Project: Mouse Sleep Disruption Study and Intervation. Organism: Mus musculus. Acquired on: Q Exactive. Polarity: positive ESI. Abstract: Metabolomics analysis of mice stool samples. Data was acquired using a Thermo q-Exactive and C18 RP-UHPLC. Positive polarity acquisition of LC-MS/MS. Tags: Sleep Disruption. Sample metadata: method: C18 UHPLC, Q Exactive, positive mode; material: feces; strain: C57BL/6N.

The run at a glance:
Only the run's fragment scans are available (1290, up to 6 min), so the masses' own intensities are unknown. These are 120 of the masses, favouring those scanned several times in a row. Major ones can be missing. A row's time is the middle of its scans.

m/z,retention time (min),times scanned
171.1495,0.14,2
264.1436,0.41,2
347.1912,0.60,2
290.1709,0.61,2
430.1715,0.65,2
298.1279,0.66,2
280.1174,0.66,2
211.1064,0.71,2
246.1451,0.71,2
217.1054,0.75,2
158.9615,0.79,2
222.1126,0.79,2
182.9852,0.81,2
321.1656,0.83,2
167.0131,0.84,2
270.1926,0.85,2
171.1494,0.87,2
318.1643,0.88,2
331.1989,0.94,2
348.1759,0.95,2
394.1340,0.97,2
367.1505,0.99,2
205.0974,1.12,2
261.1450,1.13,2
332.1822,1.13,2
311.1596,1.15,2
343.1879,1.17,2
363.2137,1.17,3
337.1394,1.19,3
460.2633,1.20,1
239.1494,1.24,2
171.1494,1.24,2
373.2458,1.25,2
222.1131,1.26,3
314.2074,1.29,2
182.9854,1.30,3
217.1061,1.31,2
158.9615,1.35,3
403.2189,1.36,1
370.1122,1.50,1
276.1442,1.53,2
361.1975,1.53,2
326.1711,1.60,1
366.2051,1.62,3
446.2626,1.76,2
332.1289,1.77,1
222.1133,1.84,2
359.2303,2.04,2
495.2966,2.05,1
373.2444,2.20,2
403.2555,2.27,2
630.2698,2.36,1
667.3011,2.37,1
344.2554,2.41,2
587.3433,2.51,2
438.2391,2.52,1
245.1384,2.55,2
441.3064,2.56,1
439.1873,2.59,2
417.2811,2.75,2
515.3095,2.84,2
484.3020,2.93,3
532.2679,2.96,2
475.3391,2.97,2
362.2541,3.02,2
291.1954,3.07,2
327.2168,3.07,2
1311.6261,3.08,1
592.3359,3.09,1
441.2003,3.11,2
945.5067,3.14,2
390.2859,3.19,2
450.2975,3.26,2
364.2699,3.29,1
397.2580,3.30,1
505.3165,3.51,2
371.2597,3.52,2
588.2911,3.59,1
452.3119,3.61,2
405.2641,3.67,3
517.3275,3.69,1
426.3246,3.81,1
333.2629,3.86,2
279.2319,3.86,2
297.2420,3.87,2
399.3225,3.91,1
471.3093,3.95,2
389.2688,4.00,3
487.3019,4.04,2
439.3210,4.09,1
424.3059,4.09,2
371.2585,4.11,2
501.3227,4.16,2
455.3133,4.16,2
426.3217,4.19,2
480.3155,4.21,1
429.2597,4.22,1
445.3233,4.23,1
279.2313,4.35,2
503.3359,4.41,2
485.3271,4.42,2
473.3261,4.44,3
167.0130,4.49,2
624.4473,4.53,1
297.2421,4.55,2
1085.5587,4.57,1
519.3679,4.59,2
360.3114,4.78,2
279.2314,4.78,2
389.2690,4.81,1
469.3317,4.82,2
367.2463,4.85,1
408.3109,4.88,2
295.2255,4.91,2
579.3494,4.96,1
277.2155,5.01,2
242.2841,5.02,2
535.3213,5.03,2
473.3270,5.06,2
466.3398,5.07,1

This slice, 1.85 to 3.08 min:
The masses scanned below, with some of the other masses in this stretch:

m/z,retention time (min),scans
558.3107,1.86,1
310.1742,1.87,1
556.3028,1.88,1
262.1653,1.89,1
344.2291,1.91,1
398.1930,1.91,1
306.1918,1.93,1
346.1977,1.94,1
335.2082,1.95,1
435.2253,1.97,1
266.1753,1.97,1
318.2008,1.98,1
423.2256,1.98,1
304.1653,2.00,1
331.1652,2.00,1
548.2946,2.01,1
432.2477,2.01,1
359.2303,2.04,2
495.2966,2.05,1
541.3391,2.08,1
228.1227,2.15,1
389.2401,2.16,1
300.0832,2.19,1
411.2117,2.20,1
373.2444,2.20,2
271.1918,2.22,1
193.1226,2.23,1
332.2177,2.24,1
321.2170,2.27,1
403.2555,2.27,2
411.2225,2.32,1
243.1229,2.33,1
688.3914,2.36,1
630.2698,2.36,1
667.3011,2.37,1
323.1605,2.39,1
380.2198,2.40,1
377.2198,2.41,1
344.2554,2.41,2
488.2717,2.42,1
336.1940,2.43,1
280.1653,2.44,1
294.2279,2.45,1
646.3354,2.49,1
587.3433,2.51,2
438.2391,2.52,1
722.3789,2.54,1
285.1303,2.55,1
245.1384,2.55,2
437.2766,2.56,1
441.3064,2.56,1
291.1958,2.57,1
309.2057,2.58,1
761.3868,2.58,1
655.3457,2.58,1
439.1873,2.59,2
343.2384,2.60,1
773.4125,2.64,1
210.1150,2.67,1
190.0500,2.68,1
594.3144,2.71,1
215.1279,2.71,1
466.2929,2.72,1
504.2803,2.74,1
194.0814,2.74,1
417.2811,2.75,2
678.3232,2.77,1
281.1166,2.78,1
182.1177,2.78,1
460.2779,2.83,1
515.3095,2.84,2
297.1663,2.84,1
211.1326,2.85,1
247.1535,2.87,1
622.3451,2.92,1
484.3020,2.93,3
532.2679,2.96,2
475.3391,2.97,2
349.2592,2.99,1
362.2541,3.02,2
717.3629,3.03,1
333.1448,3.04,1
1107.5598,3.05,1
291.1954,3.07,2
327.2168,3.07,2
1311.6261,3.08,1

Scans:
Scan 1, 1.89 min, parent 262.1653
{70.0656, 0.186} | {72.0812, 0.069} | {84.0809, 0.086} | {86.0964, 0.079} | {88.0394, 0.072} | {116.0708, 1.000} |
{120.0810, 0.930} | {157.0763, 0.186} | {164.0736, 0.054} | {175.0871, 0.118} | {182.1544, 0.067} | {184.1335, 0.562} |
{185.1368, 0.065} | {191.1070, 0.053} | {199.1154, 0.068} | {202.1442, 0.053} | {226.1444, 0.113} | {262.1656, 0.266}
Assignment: Likely formula C12H23NO5 ([M+H]+, ion C12H24NO5+). (p = 0.95).
Peak formulas, by exact mass:
  262.1656 precursor
  226.1444 C12H20NO3+ (2 H2O lost)
  202.1442 C10H20NO3+ (C2H4O2 lost)
  191.1070 C12H15O2+
  184.1335 C10H18NO2+ (C2H6O3 lost)
  182.1544 C11H20NO+ (CH4O4 lost)
  120.0810 C8H10N+
  116.0708 C5H10NO2+
  88.0394 C3H6NO2+
  86.0964 C5H12N+
  84.0809 C5H10N+
  72.0812 C4H10N+
  70.0656 C4H8N+

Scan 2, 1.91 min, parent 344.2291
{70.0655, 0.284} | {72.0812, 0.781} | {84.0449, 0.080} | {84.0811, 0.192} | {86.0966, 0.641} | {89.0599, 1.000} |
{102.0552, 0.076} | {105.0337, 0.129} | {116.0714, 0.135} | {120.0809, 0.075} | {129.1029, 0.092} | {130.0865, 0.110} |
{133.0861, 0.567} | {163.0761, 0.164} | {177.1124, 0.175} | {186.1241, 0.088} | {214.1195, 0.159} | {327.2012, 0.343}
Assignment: Ion formula C14H34NO8+; adduct and structure open. (p = 1.00). Class: Organooxygen compounds.
Peak formulas, by exact mass:
  327.2012 C14H31O8+ (NH3 lost)
  177.1124 C8H17O4+
  163.0761 C10H11O2+
  133.0861 C6H13O3+
  105.0337 C7H5O+
  89.0599 C4H9O2+

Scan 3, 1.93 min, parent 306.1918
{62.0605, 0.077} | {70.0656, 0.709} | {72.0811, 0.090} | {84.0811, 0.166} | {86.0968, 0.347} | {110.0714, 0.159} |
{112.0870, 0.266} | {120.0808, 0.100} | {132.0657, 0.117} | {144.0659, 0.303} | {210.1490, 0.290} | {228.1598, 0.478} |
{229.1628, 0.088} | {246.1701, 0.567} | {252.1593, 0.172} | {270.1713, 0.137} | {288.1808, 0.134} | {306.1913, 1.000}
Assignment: Likely formula C14H27NO6 ([M+H]+, ion C14H28NO6+). (p = 0.86).
Peak formulas, by exact mass:
  306.1913 precursor
  288.1808 C14H26NO5+ (H2O lost)
  270.1713 C14H24NO4+ (2 H2O lost)
  252.1593 C14H22NO3+ (3 H2O lost)
  246.1701 C12H24NO4+ (C2H4O2 lost)
  228.1598 C12H22NO3+ (C2H6O3 lost)
  210.1490 C12H20NO2+
  144.0659 C6H10NO3+
  132.0657 C5H10NO3+
  120.0808 C8H10N+
  86.0968 C5H12N+
  84.0811 C5H10N+
  72.0811 C4H10N+
  70.0656 C4H8N+
  62.0605 C2H8NO+

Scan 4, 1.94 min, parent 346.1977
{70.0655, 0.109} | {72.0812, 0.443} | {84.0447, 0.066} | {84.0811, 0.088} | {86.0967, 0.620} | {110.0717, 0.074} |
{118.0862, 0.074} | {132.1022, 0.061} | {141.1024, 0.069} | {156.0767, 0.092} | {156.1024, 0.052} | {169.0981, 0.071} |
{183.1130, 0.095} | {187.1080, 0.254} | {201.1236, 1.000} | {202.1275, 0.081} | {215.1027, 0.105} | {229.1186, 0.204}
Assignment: Tentatively Asp-Leu-Val, CC(C)CC(NC(=O)C(N)CC(=O)O)C(=O)NC(C(=O)O)C(C)C or a related isomer (C15H27N3O6, [M+H]+). (p = 0.52).
Ranked candidates for C15H27N3O6 [M+H]+:
  Asp-Leu-Val, CC(C)CC(NC(=O)C(N)CC(=O)O)C(=O)NC(C(=O)O)C(C)C (0.08)
  Asp-Ile-Val, CCC(C)C(NC(=O)C(N)CC(=O)O)C(=O)NC(C(=O)O)C(C)C (0.07)
  other (0.85)
Peak formulas, by exact mass:
  229.1186 C10H17N2O4+
  215.1027 C9H15N2O4+
  201.1236 C9H17N2O3+
  187.1080 C8H15N2O3+
  183.1130 C9H15N2O2+
  169.0981 C8H13N2O2+
  156.1024 C8H14NO2+
  156.0767 C6H10N3O2+
  141.1024 C7H13N2O+
  132.1022 C6H14NO2+
  118.0862 C5H12NO2+
  110.0717 C5H8N3+
  86.0967 C5H12N+
  84.0811 C5H10N+
  84.0447 C4H6NO+
  72.0812 C4H10N+
  70.0655 C4H8N+

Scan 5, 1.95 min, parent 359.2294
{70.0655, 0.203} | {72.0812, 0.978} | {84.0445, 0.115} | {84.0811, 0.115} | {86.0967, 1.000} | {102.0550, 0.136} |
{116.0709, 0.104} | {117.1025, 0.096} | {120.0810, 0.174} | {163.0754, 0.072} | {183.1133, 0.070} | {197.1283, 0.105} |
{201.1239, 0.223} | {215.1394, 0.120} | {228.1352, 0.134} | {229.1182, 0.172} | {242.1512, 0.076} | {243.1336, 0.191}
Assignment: Likely formula C16H30N4O5 ([M+H]+, ion C16H31N4O5+). (p = 0.98).
Peak formulas, by exact mass:
  243.1336 C11H19N2O4+
  229.1182 C10H17N2O4+
  228.1352 C10H18N3O3+
  215.1394 C10H19N2O3+
  201.1239 C9H17N2O3+
  197.1283 C10H17N2O2+
  183.1133 C9H15N2O2+
  163.0754 C10H11O2+
  120.0810 C8H10N+
  117.1025 C5H13N2O+
  116.0709 C5H10NO2+
  102.0550 C4H8NO2+
  86.0967 C5H12N+
  84.0811 C5H10N+
  84.0445 C4H6NO+
  72.0812 C4H10N+
  70.0655 C4H8N+

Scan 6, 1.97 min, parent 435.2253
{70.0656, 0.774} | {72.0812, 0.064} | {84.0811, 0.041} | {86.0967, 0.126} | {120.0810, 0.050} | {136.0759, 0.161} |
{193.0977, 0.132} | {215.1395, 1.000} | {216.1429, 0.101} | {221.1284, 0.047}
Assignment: Likely formula C21H30N4O6 ([M+H]+, ion C21H31N4O6+). (p = 0.98). Class: Polypeptides.
Ranked candidates for C21H30N4O6 [M+H]+:
  CC(C)C(NC(=O)C1CCCN1C(=O)C(Cc1ccc(O)cc1)NC(=O)CN)C(=O)O (in silico) (0.21)
  other (0.79)
Peak formulas, by exact mass:
  221.1284 C12H17N2O2+
  215.1395 C10H19N2O3+
  193.0977 C10H13N2O2+
  136.0759 C8H10NO+
  120.0810 C8H10N+
  86.0967 C5H12N+
  84.0811 C5H10N+
  72.0812 C4H10N+
  70.0656 C4H8N+

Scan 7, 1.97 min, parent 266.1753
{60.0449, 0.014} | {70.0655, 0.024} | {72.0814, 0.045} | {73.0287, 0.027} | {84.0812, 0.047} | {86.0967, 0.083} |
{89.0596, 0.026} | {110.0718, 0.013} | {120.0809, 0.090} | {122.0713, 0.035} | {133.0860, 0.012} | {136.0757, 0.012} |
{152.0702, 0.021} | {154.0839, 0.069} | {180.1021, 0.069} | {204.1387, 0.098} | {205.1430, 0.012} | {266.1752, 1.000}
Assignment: Ion formula C15H24NO3+; adduct and structure open. (p = 0.99).
Peak formulas, by exact mass:
  266.1752 precursor
  204.1387 C13H18NO+ (C2H6O2 lost)
  180.1021 C10H14NO2+ (C5H10O lost)
  152.0702 C8H10NO2+
  136.0757 C8H10NO+
  120.0809 C8H10N+
  86.0967 C5H12N+
  84.0812 C5H10N+
  73.0287 C3H5O2+
  72.0814 C4H10N+
  70.0655 C4H8N+
  60.0449 C2H6NO+

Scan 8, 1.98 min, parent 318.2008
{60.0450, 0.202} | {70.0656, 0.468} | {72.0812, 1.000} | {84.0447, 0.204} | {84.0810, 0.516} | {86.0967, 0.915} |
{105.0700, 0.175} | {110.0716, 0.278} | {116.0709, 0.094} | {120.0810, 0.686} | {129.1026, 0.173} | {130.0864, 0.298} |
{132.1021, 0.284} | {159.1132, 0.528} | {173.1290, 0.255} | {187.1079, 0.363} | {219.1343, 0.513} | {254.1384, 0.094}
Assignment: Likely formula C14H27N3O5 ([M+H]+, ion C14H28N3O5+). (p = 0.97). Class: Polypeptides.
Ranked candidates for C14H27N3O5 [M+H]+:
  Val-Ser-Ile, CCC(C)C(NC(=O)C(CO)NC(=O)C(N)C(C)C)C(=O)O (0.20)
  Val-Ser-Leu, CC(C)CC(NC(=O)C(CO)NC(=O)C(N)C(C)C)C(=O)O (0.04)
  other (0.76)
Peak formulas, by exact mass:
  254.1384 C13H20NO4+
  219.1343 C9H19N2O4+ (C5H9NO lost)
  187.1079 C8H15N2O3+
  173.1290 C8H17N2O2+
  159.1132 C7H15N2O2+
  132.1021 C6H14NO2+
  130.0864 C6H12NO2+
  129.1026 C6H13N2O+
  120.0810 C8H10N+
  116.0709 C5H10NO2+
  110.0716 C5H8N3+
  105.0700 C8H9+
  86.0967 C5H12N+
  84.0810 C5H10N+
  84.0447 C4H6NO+
  72.0812 C4H10N+
  70.0656 C4H8N+
  60.0450 C2H6NO+

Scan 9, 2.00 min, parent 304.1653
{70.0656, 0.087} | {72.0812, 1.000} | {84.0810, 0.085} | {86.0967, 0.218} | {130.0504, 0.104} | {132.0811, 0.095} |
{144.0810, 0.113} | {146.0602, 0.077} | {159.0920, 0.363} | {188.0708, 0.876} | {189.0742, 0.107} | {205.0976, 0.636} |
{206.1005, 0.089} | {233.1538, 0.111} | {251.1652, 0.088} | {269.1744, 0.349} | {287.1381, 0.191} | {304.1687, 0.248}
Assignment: C16H21N3O3, [M+H]+: Val-trp or an isomer (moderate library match). O=C(NC(Cc1c[nH]c2ccccc12)C(=O)O)C(N)C(C)C. Compound class: Carboxylic acids and derivatives.
Peak formulas, by exact mass:
  304.1687 precursor
  287.1381 C16H19N2O3+ (NH3 lost)
  205.0976 C11H13N2O2+ (C5H9NO lost)
  188.0708 C11H10NO2+
  159.0920 C10H11N2+
  146.0602 C9H8NO+
  144.0810 C10H10N+
  132.0811 C9H10N+
  86.0967 C5H12N+
  84.0810 C5H10N+
  72.0812 C4H10N+
  70.0656 C4H8N+

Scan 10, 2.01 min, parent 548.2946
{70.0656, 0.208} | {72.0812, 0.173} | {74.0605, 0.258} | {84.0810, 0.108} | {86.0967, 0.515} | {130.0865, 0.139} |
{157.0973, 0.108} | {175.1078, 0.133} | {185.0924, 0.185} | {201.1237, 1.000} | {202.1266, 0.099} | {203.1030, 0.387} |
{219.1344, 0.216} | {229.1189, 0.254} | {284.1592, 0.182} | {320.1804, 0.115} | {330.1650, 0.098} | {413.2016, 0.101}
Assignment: Likely formula C23H41N5O10 ([M+H]+, ion C23H42N5O10+). (p = 0.98). Class: Carboxylic acids and derivatives.
Peak formulas, by exact mass:
  413.2016 C18H29N4O7+
  330.1650 C14H24N3O6+
  320.1804 C13H26N3O6+
  284.1592 C13H22N3O4+
  229.1189 C10H17N2O4+
  219.1344 C9H19N2O4+
  203.1030 C8H15N2O4+
  201.1237 C9H17N2O3+
  185.0924 C8H13N2O3+
  175.1078 C7H15N2O3+
  157.0973 C7H13N2O2+
  130.0865 C6H12NO2+
  86.0967 C5H12N+
  84.0810 C5H10N+
  74.0605 C3H8NO+
  72.0812 C4H10N+
  70.0656 C4H8N+

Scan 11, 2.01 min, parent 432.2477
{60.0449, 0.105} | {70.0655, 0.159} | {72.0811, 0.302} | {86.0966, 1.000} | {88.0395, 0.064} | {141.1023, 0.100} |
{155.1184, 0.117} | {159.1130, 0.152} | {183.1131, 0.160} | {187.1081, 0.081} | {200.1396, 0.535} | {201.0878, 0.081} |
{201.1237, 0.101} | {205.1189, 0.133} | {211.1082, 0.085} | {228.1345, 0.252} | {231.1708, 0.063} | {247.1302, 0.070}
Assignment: Likely formula C18H33N5O7 ([M+H]+, ion C18H34N5O7+). (p = 0.97). Class: Polypeptides.
Peak formulas, by exact mass:
  247.1302 C10H19N2O5+
  231.1708 C11H23N2O3+
  228.1345 C10H18N3O3+
  211.1082 C10H15N2O3+
  205.1189 C8H17N2O4+
  201.1237 C9H17N2O3+
  201.0878 C8H13N2O4+
  200.1396 C9H18N3O2+
  187.1081 C8H15N2O3+
  183.1131 C9H15N2O2+
  159.1130 C7H15N2O2+
  155.1184 C8H15N2O+
  141.1023 C7H13N2O+
  88.0395 C3H6NO2+
  86.0966 C5H12N+
  72.0811 C4H10N+
  70.0655 C4H8N+
  60.0449 C2H6NO+

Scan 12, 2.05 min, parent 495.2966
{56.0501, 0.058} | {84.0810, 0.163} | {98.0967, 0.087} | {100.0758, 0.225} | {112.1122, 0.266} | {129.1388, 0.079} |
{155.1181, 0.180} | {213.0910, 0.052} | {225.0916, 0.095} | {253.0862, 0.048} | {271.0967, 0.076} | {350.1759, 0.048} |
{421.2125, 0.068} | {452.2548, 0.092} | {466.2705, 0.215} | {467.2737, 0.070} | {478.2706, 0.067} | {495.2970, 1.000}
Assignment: Likely formula C28H38N4O4 ([M+H]+, ion C28H39N4O4+). (p = 0.98). Class: Macrolactams.
Ranked candidates for C28H38N4O4 [M+H]+:
  O=C1CC2NCCCNCCCCN(CCCN1)C(=O)CCc1ccc(O)c(c1)Oc1ccc2cc1 (in silico) (0.18)
  other (0.82)
Peak formulas, by exact mass:
  495.2970 precursor
  478.2706 C28H36N3O4+ (NH3 lost)
  466.2705 C27H36N3O4+ (CH3N lost)
  452.2548 C26H34N3O4+ (C2H5N lost)
  421.2125 C25H29N2O4+ (C3H10N2 lost)
  350.1759 C22H24NO3+
  253.0862 C16H13O3+
  225.0916 C15H13O2+
  213.0910 C14H13O2+
  155.1181 C8H15N2O+
  129.1388 C7H17N2+
  112.1122 C7H14N+
  100.0758 C5H10NO+
  98.0967 C6H12N+
  84.0810 C5H10N+
  56.0501 C3H6N+

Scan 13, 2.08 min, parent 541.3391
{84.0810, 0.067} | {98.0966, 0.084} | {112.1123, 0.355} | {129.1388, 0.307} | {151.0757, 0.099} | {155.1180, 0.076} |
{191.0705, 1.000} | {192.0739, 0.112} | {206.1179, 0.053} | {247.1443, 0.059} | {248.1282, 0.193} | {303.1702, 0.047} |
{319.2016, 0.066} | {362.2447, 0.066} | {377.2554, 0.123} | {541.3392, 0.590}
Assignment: Likely formula C30H44N4O5 ([M+H]+, ion C30H45N4O5+). (p = 0.90).
Peak formulas, by exact mass:
  541.3392 precursor
  377.2554 C20H33N4O3+
  362.2447 C20H32N3O3+
  319.2016 C18H27N2O3+
  303.1702 C17H23N2O3+
  248.1282 C14H18NO3+
  247.1443 C14H19N2O2+
  206.1179 C12H16NO2+
  191.0705 C11H11O3+
  155.1180 C8H15N2O+
  151.0757 C9H11O2+
  129.1388 C7H17N2+
  112.1123 C7H14N+
  98.0966 C6H12N+
  84.0810 C5H10N+

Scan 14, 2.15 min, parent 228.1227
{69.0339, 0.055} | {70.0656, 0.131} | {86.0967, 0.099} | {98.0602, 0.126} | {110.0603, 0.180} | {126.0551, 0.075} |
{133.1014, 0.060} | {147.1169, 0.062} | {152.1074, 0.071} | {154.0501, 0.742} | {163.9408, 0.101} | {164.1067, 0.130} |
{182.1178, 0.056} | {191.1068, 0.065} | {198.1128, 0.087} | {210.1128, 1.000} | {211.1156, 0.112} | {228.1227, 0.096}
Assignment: Likely formula C11H17NO4 ([M+H]+, ion C11H18NO4+). (p = 0.84).
Peak formulas, by exact mass:
  228.1227 precursor
  210.1128 C11H16NO3+ (H2O lost)
  198.1128 C10H16NO3+ (CH2O lost)
  182.1178 C10H16NO2+ (CH2O2 lost)
  164.1067 C10H14NO+ (CH2O2 + H2O lost)
  154.0501 C7H8NO3+ (C4H10O lost)
  152.1074 C9H14NO+ (C2H4O3 lost)
  133.1014 C10H13+ (CH5NO4 lost)
  126.0551 C6H8NO2+
  110.0603 C6H8NO+
  98.0602 C5H8NO+
  86.0967 C5H12N+
  70.0656 C4H8N+
  69.0339 C4H5O+

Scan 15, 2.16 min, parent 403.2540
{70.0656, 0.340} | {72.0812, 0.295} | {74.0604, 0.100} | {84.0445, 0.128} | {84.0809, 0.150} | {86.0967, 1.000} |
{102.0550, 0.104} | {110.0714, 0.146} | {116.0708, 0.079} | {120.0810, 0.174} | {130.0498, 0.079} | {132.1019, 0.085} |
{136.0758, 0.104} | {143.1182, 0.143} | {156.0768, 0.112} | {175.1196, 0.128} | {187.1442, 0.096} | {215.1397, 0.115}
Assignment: Likely formula C18H34N4O6 ([M+H]+, ion C18H35N4O6+). (p = 0.94). Class: Polypeptides.
Peak formulas, by exact mass:
  215.1397 C10H19N2O3+
  187.1442 C9H19N2O2+
  175.1196 C6H15N4O2+
  156.0768 C6H10N3O2+
  143.1182 C7H15N2O+
  136.0758 C8H10NO+
  132.1019 C6H14NO2+
  130.0498 C5H8NO3+
  120.0810 C8H10N+
  116.0708 C5H10NO2+
  110.0714 C5H8N3+
  102.0550 C4H8NO2+
  86.0967 C5H12N+
  84.0809 C5H10N+
  84.0445 C4H6NO+
  74.0604 C3H8NO+
  72.0812 C4H10N+
  70.0656 C4H8N+

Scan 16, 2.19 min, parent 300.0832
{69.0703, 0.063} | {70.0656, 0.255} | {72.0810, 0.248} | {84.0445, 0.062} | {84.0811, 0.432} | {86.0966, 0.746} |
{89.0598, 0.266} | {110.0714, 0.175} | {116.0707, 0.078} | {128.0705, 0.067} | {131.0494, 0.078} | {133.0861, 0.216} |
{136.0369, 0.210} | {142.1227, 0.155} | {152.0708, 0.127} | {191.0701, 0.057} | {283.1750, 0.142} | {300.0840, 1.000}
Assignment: Formula candidates: C11H14N3O7+ 0.69. If right, neutral C11H13N3O7, [M+H]+. Assuming C11H14N3O7+: fragments: 152.0708 C8H10NO2+, 131.0494 C9H7O+, 128.0705 C6H10NO2+, 116.0707 C5H10NO2+, 110.0714 C5H8N3+, 89.0598 C4H9O2+, 84.0811 C5H10N+, 84.0445 C4H6NO+, 72.0810 C4H10N+, 70.0656 C4H8N+, 69.0703 C5H9+.

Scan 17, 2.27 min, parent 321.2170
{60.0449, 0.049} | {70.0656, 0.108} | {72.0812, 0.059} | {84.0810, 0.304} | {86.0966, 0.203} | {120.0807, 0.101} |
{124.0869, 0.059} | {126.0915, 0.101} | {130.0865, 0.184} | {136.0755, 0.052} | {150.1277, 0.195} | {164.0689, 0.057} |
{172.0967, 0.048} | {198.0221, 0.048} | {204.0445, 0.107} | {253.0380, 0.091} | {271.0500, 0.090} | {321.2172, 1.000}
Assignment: Ion formula probably C18H29N2O3+. (p = 0.74).
Peak formulas, by exact mass:
  321.2172 precursor
  172.0967 C8H14NO3+
  150.1277 C10H16N+
  136.0755 C8H10NO+
  130.0865 C6H12NO2+
  126.0915 C7H12NO+
  120.0807 C8H10N+
  86.0966 C5H12N+
  84.0810 C5H10N+
  72.0812 C4H10N+
  70.0656 C4H8N+
  60.0449 C2H6NO+

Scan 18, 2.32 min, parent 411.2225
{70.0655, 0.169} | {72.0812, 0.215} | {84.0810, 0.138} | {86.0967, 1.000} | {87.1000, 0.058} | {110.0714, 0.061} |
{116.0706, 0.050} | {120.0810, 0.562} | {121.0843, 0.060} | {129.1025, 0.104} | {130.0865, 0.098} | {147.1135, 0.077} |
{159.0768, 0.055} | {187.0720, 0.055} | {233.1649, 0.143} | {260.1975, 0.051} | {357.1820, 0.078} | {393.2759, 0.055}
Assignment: Likely formula C17H32N4O6 ([M+Na]+, ion C17H32N4NaO6+). This ion alone may not settle the call. (p = 0.74).
Peak formulas, by exact mass:
  233.1649 C14H21N2O+
  187.0720 C7H11N2O4+
  159.0768 C6H11N2O3+
  147.1135 C6H15N2O2+
  130.0865 C6H12NO2+
  129.1025 C6H13N2O+
  120.0810 C8H10N+
  116.0706 C5H10NO2+
  110.0714 C5H8N3+
  86.0967 C5H12N+
  84.0810 C5H10N+
  72.0812 C4H10N+
  70.0655 C4H8N+

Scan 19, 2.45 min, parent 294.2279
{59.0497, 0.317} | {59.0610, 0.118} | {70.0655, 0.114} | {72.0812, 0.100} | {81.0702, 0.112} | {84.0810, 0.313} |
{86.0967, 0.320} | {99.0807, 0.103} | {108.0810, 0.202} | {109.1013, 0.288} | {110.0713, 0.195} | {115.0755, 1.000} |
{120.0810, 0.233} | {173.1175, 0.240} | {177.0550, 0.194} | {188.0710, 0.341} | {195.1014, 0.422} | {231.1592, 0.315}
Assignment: Small ions: 110.0713 C5H8N3+, 86.0967 C5H12N+, 84.0810 C5H10N+, 81.0702 C6H9+, 72.0812 C4H10N+, 70.0655 C4H8N+, 59.0610 C2H7N2+, 59.0497 C3H7O+. Often a marker: 110.0713 (histidine immonium), 86.0967 (leucine or isoleucine immonium), 84.0810 (lysine or pipecolate immonium); isomers are possible.

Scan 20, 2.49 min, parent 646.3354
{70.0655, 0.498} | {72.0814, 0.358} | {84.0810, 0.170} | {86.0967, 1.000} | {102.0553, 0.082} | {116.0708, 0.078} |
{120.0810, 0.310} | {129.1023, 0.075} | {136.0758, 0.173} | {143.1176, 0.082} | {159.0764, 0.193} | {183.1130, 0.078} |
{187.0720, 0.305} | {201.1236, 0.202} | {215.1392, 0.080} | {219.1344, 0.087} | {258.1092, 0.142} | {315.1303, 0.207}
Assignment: Small ions: 159.0764 C6H11N2O3+, 120.0810 C8H10N+, 116.0708 C5H10NO2+, 102.0553 C4H8NO2+, 86.0967 C5H12N+, 84.0810 C5H10N+, 72.0814 C4H10N+, 70.0655 C4H8N+. Often a marker: 120.0810 (phenylalanine immonium), 86.0967 (leucine or isoleucine immonium), 84.0810 (lysine or pipecolate immonium); isomers are possible.

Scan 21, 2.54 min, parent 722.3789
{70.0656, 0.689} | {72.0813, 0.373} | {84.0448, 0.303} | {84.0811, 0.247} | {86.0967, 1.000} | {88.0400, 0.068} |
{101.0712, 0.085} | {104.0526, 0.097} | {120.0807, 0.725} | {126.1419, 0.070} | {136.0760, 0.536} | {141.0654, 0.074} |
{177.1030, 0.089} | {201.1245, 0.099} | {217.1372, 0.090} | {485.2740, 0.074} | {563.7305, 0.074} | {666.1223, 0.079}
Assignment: Small ions: 141.0654 C6H9N2O2+, 136.0760 C8H10NO+, 120.0807 C8H10N+, 101.0712 C4H9N2O+, 88.0400 C3H6NO2+, 86.0967 C5H12N+, 84.0811 C5H10N+, 84.0448 C4H6NO+, 72.0813 C4H10N+, 70.0656 C4H8N+. Often a marker: 136.0760 (tyrosine immonium), 120.0807 (phenylalanine immonium), 86.0967 (leucine or isoleucine immonium); isomers are possible.

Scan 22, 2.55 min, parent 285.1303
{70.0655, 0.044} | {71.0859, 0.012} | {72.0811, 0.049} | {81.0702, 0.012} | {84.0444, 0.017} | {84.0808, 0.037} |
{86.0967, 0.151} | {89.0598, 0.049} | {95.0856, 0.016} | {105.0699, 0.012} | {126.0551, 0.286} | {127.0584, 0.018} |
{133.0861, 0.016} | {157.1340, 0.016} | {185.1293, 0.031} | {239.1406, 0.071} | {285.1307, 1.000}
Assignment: Small ions: 95.0856 C7H11+, 89.0598 C4H9O2+, 84.0808 C5H10N+, 84.0444 C4H6NO+, 72.0811 C4H10N+, 70.0655 C4H8N+. Often a marker: 89.0598 (polyethylene glycol unit), 70.0655 (proline immonium); isomers are possible.

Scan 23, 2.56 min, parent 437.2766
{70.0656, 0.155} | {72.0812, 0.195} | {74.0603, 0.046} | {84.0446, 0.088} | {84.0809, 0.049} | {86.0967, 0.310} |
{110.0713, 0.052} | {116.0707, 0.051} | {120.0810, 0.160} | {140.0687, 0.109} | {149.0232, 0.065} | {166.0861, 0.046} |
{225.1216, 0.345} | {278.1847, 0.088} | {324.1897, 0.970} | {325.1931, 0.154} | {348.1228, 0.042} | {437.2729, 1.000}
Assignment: Likely formula C20H38N4O5 ([M+Na]+, ion C20H38N4NaO5+). (p = 0.74).
Peak formulas, by exact mass:
  437.2729 precursor
  324.1897 C14H27N3NaO4+
  278.1847 C13H25N3NaO2+
  225.1216 C9H18N2NaO3+
  166.0861 C9H12NO2+
  149.0232 C8H5O3+
  140.0687 C5H11NNaO2+
  120.0810 C8H10N+
  116.0707 C5H10NO2+
  110.0713 C5H8N3+
  86.0967 C5H12N+
  84.0809 C5H10N+
  84.0446 C4H6NO+
  74.0603 C3H8NO+
  72.0812 C4H10N+
  70.0656 C4H8N+

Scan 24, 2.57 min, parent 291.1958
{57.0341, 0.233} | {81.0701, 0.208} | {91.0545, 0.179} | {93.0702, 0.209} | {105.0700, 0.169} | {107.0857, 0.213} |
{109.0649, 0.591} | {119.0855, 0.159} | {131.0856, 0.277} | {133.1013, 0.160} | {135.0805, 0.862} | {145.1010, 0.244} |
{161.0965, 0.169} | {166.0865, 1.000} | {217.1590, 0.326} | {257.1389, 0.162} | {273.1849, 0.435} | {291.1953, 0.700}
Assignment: Neutral losses: H2O to 273.1849. Small ions: 145.1010 C11H13+, 133.1013 C10H13+, 131.0856 C10H11+, 119.0855 C9H11+, 107.0857 C8H11+, 105.0700 C8H9+, 93.0702 C7H9+, 91.0545 C7H7+, 81.0701 C6H9+, 57.0341 C3H5O+. Often a marker: 91.0545 (benzyl or tropylium); isomers are possible.

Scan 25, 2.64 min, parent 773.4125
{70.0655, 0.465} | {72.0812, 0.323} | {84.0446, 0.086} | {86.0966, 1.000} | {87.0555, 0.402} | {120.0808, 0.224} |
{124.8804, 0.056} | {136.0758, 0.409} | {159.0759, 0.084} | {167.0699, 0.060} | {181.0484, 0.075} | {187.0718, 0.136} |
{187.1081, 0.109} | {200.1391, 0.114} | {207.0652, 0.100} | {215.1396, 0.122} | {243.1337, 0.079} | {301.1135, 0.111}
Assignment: Small ions: 159.0759 C6H11N2O3+, 120.0808 C8H10N+, 87.0555 C3H7N2O+, 86.0966 C5H12N+, 84.0446 C4H6NO+, 72.0812 C4H10N+, 70.0655 C4H8N+. Often a marker: 120.0808 (phenylalanine immonium), 86.0966 (leucine or isoleucine immonium), 70.0655 (proline immonium); isomers are possible.

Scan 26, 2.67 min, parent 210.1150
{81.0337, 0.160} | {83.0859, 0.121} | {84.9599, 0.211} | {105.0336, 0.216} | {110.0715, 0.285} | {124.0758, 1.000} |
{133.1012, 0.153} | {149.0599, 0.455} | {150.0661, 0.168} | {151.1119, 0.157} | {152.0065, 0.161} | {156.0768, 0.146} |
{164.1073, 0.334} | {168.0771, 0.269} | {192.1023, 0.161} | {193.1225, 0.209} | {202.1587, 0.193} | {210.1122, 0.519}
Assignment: Small ions: 133.1012 C10H13+.

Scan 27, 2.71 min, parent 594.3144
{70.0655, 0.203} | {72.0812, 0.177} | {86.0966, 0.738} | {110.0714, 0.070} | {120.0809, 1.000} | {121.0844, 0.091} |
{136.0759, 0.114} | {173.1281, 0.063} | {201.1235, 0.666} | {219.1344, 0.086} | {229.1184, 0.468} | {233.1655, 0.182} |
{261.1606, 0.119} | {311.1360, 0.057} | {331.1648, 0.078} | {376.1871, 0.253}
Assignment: Tentatively CC(C)CC(NC(=O)C(NC(=O)C(N)CCC(=O)O)C(C)C)C(=O)NC(Cc1ccccc1)C(=O)NC(CO)C(=O)O or a related isomer (C28H43N5O9, [M+H]+). (p = 0.53). Class: Polypeptides.
Peak formulas, by exact mass:
  376.1871 C19H26N3O5+
  331.1648 C18H23N2O4+
  311.1360 C13H19N4O5+
  261.1606 C15H21N2O2+
  233.1655 C14H21N2O+
  229.1184 C10H17N2O4+
  219.1344 C9H19N2O4+
  201.1235 C9H17N2O3+
  173.1281 C8H17N2O2+
  136.0759 C8H10NO+
  120.0809 C8H10N+
  110.0714 C5H8N3+
  86.0966 C5H12N+
  72.0812 C4H10N+
  70.0655 C4H8N+

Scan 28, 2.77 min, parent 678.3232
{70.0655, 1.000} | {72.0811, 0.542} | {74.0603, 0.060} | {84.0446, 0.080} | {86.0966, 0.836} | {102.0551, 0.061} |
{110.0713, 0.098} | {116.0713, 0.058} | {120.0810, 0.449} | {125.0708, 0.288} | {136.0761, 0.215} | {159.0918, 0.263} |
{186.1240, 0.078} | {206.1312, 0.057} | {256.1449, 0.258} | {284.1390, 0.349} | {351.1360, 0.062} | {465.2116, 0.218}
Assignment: Small ions: 159.0918 C10H11N2+, 136.0761 C8H10NO+, 120.0810 C8H10N+, 116.0713 C5H10NO2+, 110.0713 C5H8N3+, 102.0551 C4H8NO2+, 86.0966 C5H12N+, 84.0446 C4H6NO+, 74.0603 C3H8NO+, 72.0811 C4H10N+, 70.0655 C4H8N+. Often a marker: 159.0918 (tryptophan immonium), 136.0761 (tyrosine immonium), 120.0810 (phenylalanine immonium); isomers are possible.

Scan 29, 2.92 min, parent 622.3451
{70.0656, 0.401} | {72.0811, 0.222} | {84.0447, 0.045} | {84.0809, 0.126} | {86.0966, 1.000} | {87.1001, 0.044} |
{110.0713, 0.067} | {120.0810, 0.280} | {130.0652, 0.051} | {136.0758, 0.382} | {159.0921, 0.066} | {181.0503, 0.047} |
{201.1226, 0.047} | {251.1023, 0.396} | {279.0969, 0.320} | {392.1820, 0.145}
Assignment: Small ions: 159.0921 C10H11N2+, 130.0652 C9H8N+, 120.0810 C8H10N+, 110.0713 C5H8N3+, 86.0966 C5H12N+, 84.0809 C5H10N+, 72.0811 C4H10N+, 70.0656 C4H8N+. Often a marker: 120.0810 (phenylalanine immonium), 86.0966 (leucine or isoleucine immonium), 70.0656 (proline immonium); isomers are possible.

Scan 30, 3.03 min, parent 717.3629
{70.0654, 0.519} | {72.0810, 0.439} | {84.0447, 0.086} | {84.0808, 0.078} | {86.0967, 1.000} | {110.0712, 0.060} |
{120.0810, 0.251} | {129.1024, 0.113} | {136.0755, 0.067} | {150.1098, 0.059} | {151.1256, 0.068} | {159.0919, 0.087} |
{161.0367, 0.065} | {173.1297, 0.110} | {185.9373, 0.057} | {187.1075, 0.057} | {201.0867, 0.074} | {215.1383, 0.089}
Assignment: Small ions: 159.0919 C10H11N2+, 120.0810 C8H10N+, 110.0712 C5H8N3+, 86.0967 C5H12N+, 84.0808 C5H10N+, 84.0447 C4H6NO+, 72.0810 C4H10N+, 70.0654 C4H8N+. Often a marker: 120.0810 (phenylalanine immonium), 86.0967 (leucine or isoleucine immonium), 70.0654 (proline immonium); isomers are possible.

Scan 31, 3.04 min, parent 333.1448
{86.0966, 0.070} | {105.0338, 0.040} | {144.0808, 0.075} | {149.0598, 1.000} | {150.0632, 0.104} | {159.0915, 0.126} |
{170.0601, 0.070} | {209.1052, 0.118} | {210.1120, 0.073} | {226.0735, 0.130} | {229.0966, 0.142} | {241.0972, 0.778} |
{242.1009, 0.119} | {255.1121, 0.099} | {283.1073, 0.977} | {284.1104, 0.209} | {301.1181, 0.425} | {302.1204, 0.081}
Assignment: Likely formula C17H20N2O5 ([M+H]+, ion C17H21N2O5+). This scan alone may not settle the call. (p = 0.86).
Peak formulas, by exact mass:
  301.1181 C16H17N2O4+ (CH4O lost)
  283.1073 C16H15N2O3+
  255.1121 C15H15N2O2+ (C2H6O3 lost)
  241.0972 C14H13N2O2+ (C3H8O3 lost)
  229.0966 C13H13N2O2+
  226.0735 C13H10N2O2+•
  210.1120 C11H16NO3+
  209.1052 C11H15NO3+•
  170.0601 C11H8NO+
  159.0915 C10H11N2+
  149.0598 C9H9O2+
  144.0808 C10H10N+
  105.0338 C7H5O+
  86.0966 C5H12N+

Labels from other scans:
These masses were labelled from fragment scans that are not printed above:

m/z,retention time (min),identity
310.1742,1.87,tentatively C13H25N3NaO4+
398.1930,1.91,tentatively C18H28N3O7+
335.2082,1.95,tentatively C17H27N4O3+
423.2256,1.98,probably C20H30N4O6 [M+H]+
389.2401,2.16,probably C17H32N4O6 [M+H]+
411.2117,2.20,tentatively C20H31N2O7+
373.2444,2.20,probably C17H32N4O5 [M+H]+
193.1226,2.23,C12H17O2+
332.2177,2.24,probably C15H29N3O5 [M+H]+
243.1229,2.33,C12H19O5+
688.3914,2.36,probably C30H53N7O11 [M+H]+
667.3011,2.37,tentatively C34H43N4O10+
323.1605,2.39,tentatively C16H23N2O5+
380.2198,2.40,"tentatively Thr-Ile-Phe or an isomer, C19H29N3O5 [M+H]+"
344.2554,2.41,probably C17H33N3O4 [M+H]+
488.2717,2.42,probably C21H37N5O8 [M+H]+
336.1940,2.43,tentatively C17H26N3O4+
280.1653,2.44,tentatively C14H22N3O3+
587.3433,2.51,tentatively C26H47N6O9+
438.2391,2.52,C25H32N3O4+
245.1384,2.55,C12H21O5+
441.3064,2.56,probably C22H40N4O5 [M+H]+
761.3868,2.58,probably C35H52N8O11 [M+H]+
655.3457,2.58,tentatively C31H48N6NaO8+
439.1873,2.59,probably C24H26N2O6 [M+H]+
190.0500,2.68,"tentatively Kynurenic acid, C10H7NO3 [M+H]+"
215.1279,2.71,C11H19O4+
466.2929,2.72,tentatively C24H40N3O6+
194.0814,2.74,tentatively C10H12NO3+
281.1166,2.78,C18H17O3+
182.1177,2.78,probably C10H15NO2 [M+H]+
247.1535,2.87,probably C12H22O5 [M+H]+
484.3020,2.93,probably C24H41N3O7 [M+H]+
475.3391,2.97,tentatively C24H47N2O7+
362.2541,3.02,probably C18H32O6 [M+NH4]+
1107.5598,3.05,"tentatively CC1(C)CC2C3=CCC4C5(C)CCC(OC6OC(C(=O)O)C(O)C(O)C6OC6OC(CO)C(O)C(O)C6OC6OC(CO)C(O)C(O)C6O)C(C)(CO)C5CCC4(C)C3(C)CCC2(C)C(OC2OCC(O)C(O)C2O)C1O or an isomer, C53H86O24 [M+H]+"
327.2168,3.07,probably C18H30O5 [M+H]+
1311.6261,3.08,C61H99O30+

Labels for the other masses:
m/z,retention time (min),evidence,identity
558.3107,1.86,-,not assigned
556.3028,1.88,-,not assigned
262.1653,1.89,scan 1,probably C12H23NO5 [M+H]+
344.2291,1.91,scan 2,C14H34NO8+
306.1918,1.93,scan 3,probably C14H27NO6 [M+H]+
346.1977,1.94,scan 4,"tentatively Asp-Leu-Val or an isomer, C15H27N3O6 [M+H]+"
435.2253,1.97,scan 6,probably C21H30N4O6 [M+H]+
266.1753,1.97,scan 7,C15H24NO3+
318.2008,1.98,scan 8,probably C14H27N3O5 [M+H]+
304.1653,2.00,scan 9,"tentatively Val-trp or an isomer, C16H21N3O3 [M+H]+"
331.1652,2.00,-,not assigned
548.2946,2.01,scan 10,probably C23H41N5O10 [M+H]+
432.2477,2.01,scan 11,probably C18H33N5O7 [M+H]+
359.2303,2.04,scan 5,probably C16H30N4O5 [M+H]+
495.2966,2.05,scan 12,probably C28H38N4O4 [M+H]+
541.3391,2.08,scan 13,probably C30H44N4O5 [M+H]+
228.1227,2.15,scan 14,probably C11H17NO4 [M+H]+
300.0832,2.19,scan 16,not assigned
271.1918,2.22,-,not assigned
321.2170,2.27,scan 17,tentatively C18H29N2O3+
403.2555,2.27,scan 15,probably C18H34N4O6 [M+H]+
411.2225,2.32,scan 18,probably C17H32N4O6 [M+Na]+
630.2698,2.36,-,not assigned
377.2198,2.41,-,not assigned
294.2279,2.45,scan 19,not assigned
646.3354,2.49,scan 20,not assigned
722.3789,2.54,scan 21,not assigned
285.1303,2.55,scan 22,not assigned
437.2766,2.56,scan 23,probably C20H38N4O5 [M+Na]+
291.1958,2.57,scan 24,not assigned
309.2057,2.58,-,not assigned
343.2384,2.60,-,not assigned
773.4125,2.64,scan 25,not assigned
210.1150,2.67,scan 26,not assigned
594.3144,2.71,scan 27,"tentatively CC(C)CC(NC(=O)C(NC(=O)C(N)CCC(=O)O)C(C)C)C(=O)NC(Cc1ccccc1)C(=O)NC(CO)C(=O)O or an isomer, C28H43N5O9 [M+H]+"
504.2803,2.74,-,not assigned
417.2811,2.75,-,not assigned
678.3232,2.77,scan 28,not assigned
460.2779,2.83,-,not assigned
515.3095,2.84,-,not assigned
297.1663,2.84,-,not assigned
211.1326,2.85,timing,probably [M+H-2H2O]+ of the molecule that gives 247.1535 (C12H22O5)
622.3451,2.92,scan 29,not assigned
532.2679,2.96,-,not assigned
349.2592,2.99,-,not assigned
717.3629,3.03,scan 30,not assigned
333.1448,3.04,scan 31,probably C17H20N2O5 [M+H]+
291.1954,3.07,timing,probably [M+H-2H2O]+ of the molecule that gives 327.2168 (C18H30O5)

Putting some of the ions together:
- At 2.87 min, 2 masses probably come from one molecule, C12H22O5: 247.1535 [M+H]+ and 211.1326 [M+H-2H2O]+.
- At 3.07 min, 2 masses probably come from one molecule, C18H30O5: 327.2168 [M+H]+ and 291.1954 [M+H-2H2O]+.